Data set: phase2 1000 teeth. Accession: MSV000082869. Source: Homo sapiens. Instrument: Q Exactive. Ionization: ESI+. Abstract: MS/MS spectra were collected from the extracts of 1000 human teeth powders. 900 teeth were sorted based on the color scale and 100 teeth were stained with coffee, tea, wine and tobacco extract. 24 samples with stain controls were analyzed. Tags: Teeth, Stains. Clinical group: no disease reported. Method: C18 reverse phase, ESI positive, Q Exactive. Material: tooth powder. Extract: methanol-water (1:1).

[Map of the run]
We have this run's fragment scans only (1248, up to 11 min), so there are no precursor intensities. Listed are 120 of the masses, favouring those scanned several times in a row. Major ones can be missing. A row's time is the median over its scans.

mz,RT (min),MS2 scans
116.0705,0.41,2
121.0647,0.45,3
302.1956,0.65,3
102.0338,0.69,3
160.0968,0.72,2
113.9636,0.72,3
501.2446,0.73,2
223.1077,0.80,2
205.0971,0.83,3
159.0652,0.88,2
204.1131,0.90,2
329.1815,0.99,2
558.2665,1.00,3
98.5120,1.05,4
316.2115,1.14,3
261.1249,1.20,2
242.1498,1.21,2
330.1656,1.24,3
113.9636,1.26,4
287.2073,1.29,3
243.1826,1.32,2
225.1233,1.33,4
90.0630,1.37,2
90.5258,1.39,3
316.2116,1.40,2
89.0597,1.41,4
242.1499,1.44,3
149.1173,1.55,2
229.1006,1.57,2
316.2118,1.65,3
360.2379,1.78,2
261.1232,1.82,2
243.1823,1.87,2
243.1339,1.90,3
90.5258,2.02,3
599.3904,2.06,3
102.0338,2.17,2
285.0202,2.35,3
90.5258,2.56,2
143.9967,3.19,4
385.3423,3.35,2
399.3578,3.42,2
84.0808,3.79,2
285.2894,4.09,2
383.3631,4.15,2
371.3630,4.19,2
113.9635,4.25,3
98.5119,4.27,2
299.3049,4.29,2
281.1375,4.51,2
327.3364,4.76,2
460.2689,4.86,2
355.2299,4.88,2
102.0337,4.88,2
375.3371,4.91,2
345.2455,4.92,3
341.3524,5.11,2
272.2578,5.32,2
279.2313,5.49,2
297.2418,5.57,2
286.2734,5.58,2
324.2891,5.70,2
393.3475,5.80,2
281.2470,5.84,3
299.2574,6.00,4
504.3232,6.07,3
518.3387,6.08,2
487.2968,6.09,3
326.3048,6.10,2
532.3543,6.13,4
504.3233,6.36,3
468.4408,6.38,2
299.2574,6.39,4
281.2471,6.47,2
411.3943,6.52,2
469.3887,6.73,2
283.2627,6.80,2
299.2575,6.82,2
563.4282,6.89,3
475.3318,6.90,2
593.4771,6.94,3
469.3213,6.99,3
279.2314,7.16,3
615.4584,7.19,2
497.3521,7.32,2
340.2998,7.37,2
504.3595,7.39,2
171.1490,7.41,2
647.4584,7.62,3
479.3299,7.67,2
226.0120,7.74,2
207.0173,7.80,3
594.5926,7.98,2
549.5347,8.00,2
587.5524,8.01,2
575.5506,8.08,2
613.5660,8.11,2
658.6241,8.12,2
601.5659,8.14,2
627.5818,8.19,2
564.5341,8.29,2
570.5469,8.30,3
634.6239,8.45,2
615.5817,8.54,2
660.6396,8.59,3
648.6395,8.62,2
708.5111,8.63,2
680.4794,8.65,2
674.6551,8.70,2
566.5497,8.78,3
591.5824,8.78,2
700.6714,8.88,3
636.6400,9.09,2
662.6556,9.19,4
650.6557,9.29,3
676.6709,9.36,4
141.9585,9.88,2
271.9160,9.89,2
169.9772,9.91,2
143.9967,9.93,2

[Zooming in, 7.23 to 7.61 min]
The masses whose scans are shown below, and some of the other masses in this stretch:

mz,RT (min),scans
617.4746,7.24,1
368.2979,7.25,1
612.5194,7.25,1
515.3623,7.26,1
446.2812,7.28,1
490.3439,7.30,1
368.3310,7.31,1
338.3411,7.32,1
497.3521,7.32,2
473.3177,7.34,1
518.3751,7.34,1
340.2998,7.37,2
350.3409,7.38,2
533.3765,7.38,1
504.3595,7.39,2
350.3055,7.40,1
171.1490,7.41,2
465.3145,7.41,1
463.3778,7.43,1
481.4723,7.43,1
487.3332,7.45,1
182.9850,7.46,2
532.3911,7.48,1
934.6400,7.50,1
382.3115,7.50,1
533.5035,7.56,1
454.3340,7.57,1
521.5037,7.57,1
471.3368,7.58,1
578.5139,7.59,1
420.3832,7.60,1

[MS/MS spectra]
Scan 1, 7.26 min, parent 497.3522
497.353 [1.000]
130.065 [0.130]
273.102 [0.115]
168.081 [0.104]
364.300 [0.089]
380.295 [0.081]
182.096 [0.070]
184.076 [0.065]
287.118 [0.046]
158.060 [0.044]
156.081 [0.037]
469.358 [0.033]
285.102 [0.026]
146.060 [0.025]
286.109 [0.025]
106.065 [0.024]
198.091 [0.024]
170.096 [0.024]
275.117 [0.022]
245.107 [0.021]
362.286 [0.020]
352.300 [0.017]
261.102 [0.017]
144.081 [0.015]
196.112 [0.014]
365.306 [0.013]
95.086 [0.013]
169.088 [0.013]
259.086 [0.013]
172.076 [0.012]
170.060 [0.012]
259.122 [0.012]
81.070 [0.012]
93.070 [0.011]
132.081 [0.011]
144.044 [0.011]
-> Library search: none. Formula candidates: C34H45N2O+, score 0.41. Losses from the precursor: CO to 469.358. By mass alone: 170.096 C12H12N+, 156.081 C11H10N+, 144.081 C10H10N+, 132.081 C9H10N+, 130.065 C9H8N+, 106.065 C7H8N+, 95.086 C7H11+, 93.070 C7H9+, 81.070 C6H9+.

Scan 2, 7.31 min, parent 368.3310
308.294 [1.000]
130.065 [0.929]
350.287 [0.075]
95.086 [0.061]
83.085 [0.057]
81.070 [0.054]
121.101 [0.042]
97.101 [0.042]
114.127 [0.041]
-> Best ion formula, uncertain: C26H42N+. A better scan would help confirm this.

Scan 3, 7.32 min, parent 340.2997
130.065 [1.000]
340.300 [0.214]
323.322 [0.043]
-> Best ion formula, uncertain: C24H38N+.
Fragment ions: m/z 340.300 C24H38N+ precursor | m/z 130.065 C9H8N+
Ranked candidates for C24H37N [M+H]+: 2-methyl-1-undecyl-2,3,4,9-tetrahydro-1H-carbazole, CCCCCCCCCCCC1c2[nH]c3ccccc3c2CCC1C, p=0.09 | 1-dodecyl-2,3,4,9-tetrahydro-1H-carbazole, CCCCCCCCCCCCC1CCCc2c1[nH]c1ccccc21, p=0.05 | 1,2-dihexyl-2,3,4,9-tetrahydro-1H-carbazole, CCCCCCC1CCc2c([nH]c3ccccc23)C1CCCCCC, p=0.04 | other, p=0.82

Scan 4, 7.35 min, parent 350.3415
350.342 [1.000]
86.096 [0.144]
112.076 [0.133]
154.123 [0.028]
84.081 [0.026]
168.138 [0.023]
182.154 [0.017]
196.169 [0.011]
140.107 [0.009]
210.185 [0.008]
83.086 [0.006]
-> A weak lead: FA 18:1 amide of piperidine, C23H43NO, [M+H]+.
Fragment ions: m/z 350.342 C23H44NO+ precursor | m/z 210.185 C13H24NO+ | m/z 196.169 C12H22NO+ | m/z 182.154 C11H20NO+ | m/z 168.138 C10H18NO+ | m/z 154.123 C9H16NO+ | m/z 140.107 C8H14NO+ | m/z 112.076 C6H10NO+ | m/z 86.096 C5H12N+ | m/z 84.081 C5H10N+ | m/z 83.086 C6H11+

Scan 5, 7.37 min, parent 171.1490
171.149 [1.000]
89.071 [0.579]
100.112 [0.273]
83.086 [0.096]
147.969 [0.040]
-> C9H19N2O+; most likely C9H18N2O as [M+H]+. No structure assigned.
Fragment ions: m/z 171.149 C9H19N2O+ precursor | m/z 100.112 C6H14N+ (C3H5NO lost) | m/z 89.071 C3H9N2O+ (C6H10 lost) | m/z 83.086 C6H11+ (C3H8N2O lost)
Ranked candidates for C9H18N2O [M+H]+: 1-Cyclohexyl-3-ethylurea, CCNC(=O)NC1CCCCC1, p=0.24 | 2-amino-N-cyclohexylpropanamide, CC(N)C(=O)NC1CCCCC1, p=0.07 | other, p=0.69

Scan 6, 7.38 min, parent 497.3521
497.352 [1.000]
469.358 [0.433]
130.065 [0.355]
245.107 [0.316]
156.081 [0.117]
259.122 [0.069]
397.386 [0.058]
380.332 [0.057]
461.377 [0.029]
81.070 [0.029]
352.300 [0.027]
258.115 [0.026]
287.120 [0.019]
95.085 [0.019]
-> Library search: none. Formula candidates: C34H45N2O+, score 0.33. Losses from the precursor: CO to 469.358. By mass alone: 156.081 C11H10N+, 130.065 C9H8N+, 81.070 C6H9+.

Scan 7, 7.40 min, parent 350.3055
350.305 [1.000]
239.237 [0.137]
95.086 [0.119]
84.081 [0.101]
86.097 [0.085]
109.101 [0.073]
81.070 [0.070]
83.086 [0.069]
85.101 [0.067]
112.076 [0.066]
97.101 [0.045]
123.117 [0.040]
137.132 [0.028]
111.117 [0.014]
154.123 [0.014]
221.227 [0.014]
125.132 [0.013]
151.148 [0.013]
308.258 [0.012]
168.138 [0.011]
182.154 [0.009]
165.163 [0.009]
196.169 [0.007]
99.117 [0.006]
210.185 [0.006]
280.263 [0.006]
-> Ion formula C22H40NO2+; adduct and structure open.
Fragment ions: m/z 350.305 C22H40NO2+ precursor | m/z 308.258 C19H34NO2+ (C3H6 lost) | m/z 280.263 C18H34NO+ (C4H6O lost) | m/z 239.237 C16H31O+ | m/z 221.227 C16H29+ | m/z 210.185 C13H24NO+ | m/z 196.169 C12H22NO+ | m/z 182.154 C11H20NO+ | m/z 168.138 C10H18NO+ | m/z 165.163 C12H21+ | m/z 154.123 C9H16NO+ | m/z 151.148 C11H19+ | m/z 137.132 C10H17+ | m/z 125.132 C9H17+ | m/z 123.117 C9H15+ | m/z 112.076 C6H10NO+ | m/z 111.117 C8H15+ | m/z 109.101 C8H13+ | m/z 99.117 C7H15+ | m/z 97.101 C7H13+ | m/z 95.086 C7H11+ | m/z 86.097 C5H12N+ | m/z 85.101 C6H13+ | m/z 84.081 C5H10N+ | m/z 83.086 C6H11+ | m/z 81.070 C6H9+

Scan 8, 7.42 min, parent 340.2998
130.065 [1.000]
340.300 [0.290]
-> Best ion formula, uncertain: C24H38N+.
Fragment ions: m/z 340.300 C24H38N+ precursor | m/z 130.065 C9H8N+
Ranked candidates for C24H37N [M+H]+: 2-methyl-1-undecyl-2,3,4,9-tetrahydro-1H-carbazole, CCCCCCCCCCCC1c2[nH]c3ccccc3c2CCC1C, p=0.07 | 1-dodecyl-2,3,4,9-tetrahydro-1H-carbazole, CCCCCCCCCCCCC1CCCc2c1[nH]c1ccccc21, p=0.04 | 2-dodecyl-2,3,4,9-tetrahydro-1H-carbazole, CCCCCCCCCCCCC1CCc2c([nH]c3ccccc23)C1, p=0.04 | other, p=0.85

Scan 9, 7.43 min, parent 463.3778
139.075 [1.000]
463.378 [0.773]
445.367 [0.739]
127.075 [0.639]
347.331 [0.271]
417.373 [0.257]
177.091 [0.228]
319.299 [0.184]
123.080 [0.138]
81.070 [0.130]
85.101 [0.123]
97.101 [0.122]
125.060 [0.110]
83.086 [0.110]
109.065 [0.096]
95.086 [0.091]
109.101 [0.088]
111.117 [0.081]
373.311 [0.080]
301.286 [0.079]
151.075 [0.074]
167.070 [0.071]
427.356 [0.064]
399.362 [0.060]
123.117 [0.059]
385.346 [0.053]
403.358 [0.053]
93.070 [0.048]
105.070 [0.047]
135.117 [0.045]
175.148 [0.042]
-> Ion formula C29H51O4+; adduct and structure open.
Fragment ions: m/z 463.378 C29H51O4+ precursor | m/z 445.367 C29H49O3+ (H2O lost) | m/z 427.356 C29H47O2+ (2 H2O lost) | m/z 417.373 C28H49O2+ (CH2O2 lost) | m/z 403.358 C27H47O2+ (C2H4O2 lost) | m/z 399.362 C28H47O+ (CH2O2 + H2O lost) | m/z 385.346 C27H45O+ (C2H6O3 lost) | m/z 373.311 C25H41O2+ (C4H10O2 lost) | m/z 347.331 C24H43O+ | m/z 319.299 C22H39O+ | m/z 177.091 C11H13O2+ | m/z 175.148 C13H19+ | m/z 167.070 C9H11O3+ | m/z 151.075 C9H11O2+ | m/z 139.075 C8H11O2+ | m/z 135.117 C10H15+ | m/z 127.075 C7H11O2+ | m/z 125.060 C7H9O2+ | m/z 123.117 C9H15+ | m/z 123.080 C8H11O+ | m/z 111.117 C8H15+ | m/z 109.101 C8H13+ | m/z 109.065 C7H9O+ | m/z 105.070 C8H9+ | m/z 97.101 C7H13+ | m/z 95.086 C7H11+ | m/z 93.070 C7H9+ | m/z 85.101 C6H13+ | m/z 83.086 C6H11+ | m/z 81.070 C6H9+

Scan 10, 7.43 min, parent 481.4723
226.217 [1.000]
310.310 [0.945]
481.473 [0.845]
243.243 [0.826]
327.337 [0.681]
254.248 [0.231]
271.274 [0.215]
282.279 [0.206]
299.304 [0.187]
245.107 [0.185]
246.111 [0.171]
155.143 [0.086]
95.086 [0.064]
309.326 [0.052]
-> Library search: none. Formula candidates: C30H61N2O2+, score 0.66. If right, neutral C30H60N2O2, [M+H]+. Assuming C30H61N2O2+: fragment formulas: 327.337 C20H43N2O+, 310.310 C20H40NO+, 309.326 C20H41N2+, 299.304 C18H39N2O+, 282.279 C18H36NO+, 271.274 C16H35N2O+, 254.248 C16H32NO+, 243.243 C14H31N2O+, 226.217 C14H28NO+, 155.143 C10H19O+, 95.086 C7H11+.

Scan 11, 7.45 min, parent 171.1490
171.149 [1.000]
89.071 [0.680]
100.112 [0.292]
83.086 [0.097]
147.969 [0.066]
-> C9H19N2O+; most likely C9H18N2O as [M+H]+. No structure assigned.
Fragment ions: m/z 171.149 C9H19N2O+ precursor | m/z 100.112 C6H14N+ (C3H5NO lost) | m/z 89.071 C3H9N2O+ (C6H10 lost) | m/z 83.086 C6H11+ (C3H8N2O lost)
Ranked candidates for C9H18N2O [M+H]+: 1-Cyclohexyl-3-ethylurea, CCNC(=O)NC1CCCCC1, p=0.24 | 2-amino-N-cyclohexylpropanamide, CC(N)C(=O)NC1CCCCC1, p=0.07 | other, p=0.69

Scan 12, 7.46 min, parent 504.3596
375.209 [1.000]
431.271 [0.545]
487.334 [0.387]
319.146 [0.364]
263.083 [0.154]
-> Ion formula C30H51NO3P+; adduct and structure open. This ion alone may not settle the call.
Fragment ions: m/z 487.334 C30H48O3P+ (NH3 lost) | m/z 431.271 C26H40O3P+ (C4H11N lost) | m/z 375.209 C22H32O3P+ | m/z 319.146 C18H24O3P+ | m/z 263.083 C14H16O3P+

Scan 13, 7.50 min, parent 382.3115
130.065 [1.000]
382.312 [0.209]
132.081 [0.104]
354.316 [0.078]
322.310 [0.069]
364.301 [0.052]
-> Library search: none. Formula candidates: C26H40NO+, score 0.83. Assuming C26H40NO+: assigned ions: 364.301 C26H38N+, 354.316 C25H40N+, 132.081 C9H10N+, 130.065 C9H8N+.

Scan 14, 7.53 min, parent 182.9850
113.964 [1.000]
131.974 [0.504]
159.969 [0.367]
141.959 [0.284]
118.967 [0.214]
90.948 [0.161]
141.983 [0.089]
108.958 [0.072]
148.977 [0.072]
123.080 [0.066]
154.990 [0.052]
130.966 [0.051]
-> Likely inorganic or metal-containing ion.

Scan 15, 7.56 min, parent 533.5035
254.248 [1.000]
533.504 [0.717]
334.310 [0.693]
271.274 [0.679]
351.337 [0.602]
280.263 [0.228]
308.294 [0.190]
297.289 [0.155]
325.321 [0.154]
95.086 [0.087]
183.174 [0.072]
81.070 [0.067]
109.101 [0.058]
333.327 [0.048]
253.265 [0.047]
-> C34H65N2O2+; most likely C34H64N2O2 as [M+H]+. No structure assigned. Class: Fatty Acyls.
Fragment ions: m/z 533.504 C34H65N2O2+ precursor | m/z 351.337 C22H43N2O+ | m/z 334.310 C22H40NO+ | m/z 333.327 C22H41N2+ | m/z 325.321 C20H41N2O+ | m/z 308.294 C20H38NO+ | m/z 297.289 C18H37N2O+ | m/z 280.263 C18H34NO+ | m/z 271.274 C16H35N2O+ | m/z 254.248 C16H32NO+ | m/z 253.265 C16H33N2+ | m/z 183.174 C12H23O+ | m/z 109.101 C8H13+ | m/z 95.086 C7H11+ | m/z 81.070 C6H9+
Ranked candidates for C34H64N2O2 [M+H]+: CCCCCC=CCC=CCCCCCCCC(=O)NCCCCNC(=O)CCCCCCCCCCC (in silico), p=0.19 | other, p=0.81

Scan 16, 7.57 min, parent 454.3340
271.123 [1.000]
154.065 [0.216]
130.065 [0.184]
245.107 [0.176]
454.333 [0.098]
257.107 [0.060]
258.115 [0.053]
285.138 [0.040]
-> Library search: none. Formula candidates: C26H48NO3S+, score 0.67. If right, neutral C26H47NO3S, [M+H]+. Assuming C26H48NO3S+: fragment formulas: 258.115 C12H20NO3S+, 154.065 C11H8N+, 130.065 C9H8N+.

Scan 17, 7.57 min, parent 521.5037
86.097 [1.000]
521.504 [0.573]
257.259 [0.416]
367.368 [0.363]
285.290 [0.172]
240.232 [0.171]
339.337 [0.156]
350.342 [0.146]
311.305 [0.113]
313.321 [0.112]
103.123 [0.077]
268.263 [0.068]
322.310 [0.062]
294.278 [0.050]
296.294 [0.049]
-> Best ion formula, uncertain: C33H65N2O2+.
Fragment ions: m/z 521.504 C33H65N2O2+ precursor | m/z 367.368 C23H47N2O+ | m/z 350.342 C23H44NO+ | m/z 339.337 C21H43N2O+ | m/z 322.310 C21H40NO+ | m/z 313.321 C19H41N2O+ | m/z 311.305 C19H39N2O+ | m/z 296.294 C19H38NO+ | m/z 294.278 C19H36NO+ | m/z 285.290 C17H37N2O+ | m/z 268.263 C17H34NO+ | m/z 257.259 C15H33N2O+ | m/z 240.232 C15H30NO+ | m/z 103.123 C5H15N2+ | m/z 86.097 C5H12N+

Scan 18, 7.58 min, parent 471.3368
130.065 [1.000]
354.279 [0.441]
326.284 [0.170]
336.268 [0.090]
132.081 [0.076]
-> Best ion formula, uncertain: C32H43N2O+.
Fragment ions: m/z 354.279 C24H36NO+ | m/z 336.268 C24H34N+ | m/z 326.284 C23H36N+ | m/z 132.081 C9H10N+ | m/z 130.065 C9H8N+
Ranked candidates for C32H42N2O [M+H]+: O=C1C=CN(CCC2(C3CCCCCCCCC3)CNc3ccccc32)C(Cc2ccccc2)C1, p=0.12 | CCCCCCCCCCCCN1CC=C(C=Cc2c[nH]c3ccc(OC)cc23)c2ccccc21, p=0.03 | other, p=0.85

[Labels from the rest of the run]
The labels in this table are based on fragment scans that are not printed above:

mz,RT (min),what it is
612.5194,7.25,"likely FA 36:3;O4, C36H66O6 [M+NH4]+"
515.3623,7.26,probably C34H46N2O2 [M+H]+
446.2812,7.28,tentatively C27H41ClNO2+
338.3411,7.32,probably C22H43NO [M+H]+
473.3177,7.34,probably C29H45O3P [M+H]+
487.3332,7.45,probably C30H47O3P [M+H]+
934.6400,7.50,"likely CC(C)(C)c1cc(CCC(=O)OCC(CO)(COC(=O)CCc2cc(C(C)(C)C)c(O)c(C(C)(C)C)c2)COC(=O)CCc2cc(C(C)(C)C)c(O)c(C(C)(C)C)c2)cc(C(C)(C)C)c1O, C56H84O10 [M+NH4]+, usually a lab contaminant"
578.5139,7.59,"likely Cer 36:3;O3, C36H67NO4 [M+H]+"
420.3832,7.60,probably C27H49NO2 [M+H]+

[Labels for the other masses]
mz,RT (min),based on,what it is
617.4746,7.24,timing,probably [M+Na]+ of the molecule that gives 612.5194 (likely FA 36:3;O4)
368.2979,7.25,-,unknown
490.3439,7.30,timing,probably [M+NH4]+ of the molecule that gives 473.3177 (C29H45O3P)
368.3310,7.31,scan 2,tentatively C26H42N+
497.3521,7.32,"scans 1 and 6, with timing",probably [M+H-H2O]+ of the molecule that gives 515.3623 (C34H46N2O2)
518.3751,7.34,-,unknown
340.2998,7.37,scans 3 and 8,tentatively C24H38N+
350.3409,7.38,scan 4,"tentatively FA 18:1 amide of piperidine, C23H43NO [M+H]+"
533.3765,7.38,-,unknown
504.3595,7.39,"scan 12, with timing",probably [M+NH4]+ of the molecule that gives 487.3332 (C30H47O3P)
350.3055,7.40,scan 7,C22H40NO2+
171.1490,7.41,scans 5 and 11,probably C9H18N2O [M+H]+
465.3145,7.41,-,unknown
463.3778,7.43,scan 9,C29H51O4+
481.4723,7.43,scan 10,unknown
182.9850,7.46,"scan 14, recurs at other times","probably an inorganic or metal-containing ion (perhaps background, or a peak's tail)"
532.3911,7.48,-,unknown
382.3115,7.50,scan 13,unknown
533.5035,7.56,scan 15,probably C34H64N2O2 [M+H]+
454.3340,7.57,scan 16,unknown
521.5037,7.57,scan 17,tentatively C33H65N2O2+
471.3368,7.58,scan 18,tentatively C32H43N2O+

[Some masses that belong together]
- At 7.25 min, 2 masses probably come from one molecule, likely FA 36:3;O4 (C36H66O6): 612.5194 [M+NH4]+ and 617.4746 [M+Na]+.
- At 7.26 min, 2 masses probably come from one molecule, C34H46N2O2: 515.3623 [M+H]+ and 497.3521 [M+H-H2O]+.
- At 7.34 min, 2 masses probably come from one molecule, C29H45O3P: 473.3177 [M+H]+ and 490.3439 [M+NH4]+.
- At 7.45 min, 2 masses probably come from one molecule, C30H47O3P: 487.3332 [M+H]+ and 504.3595 [M+NH4]+.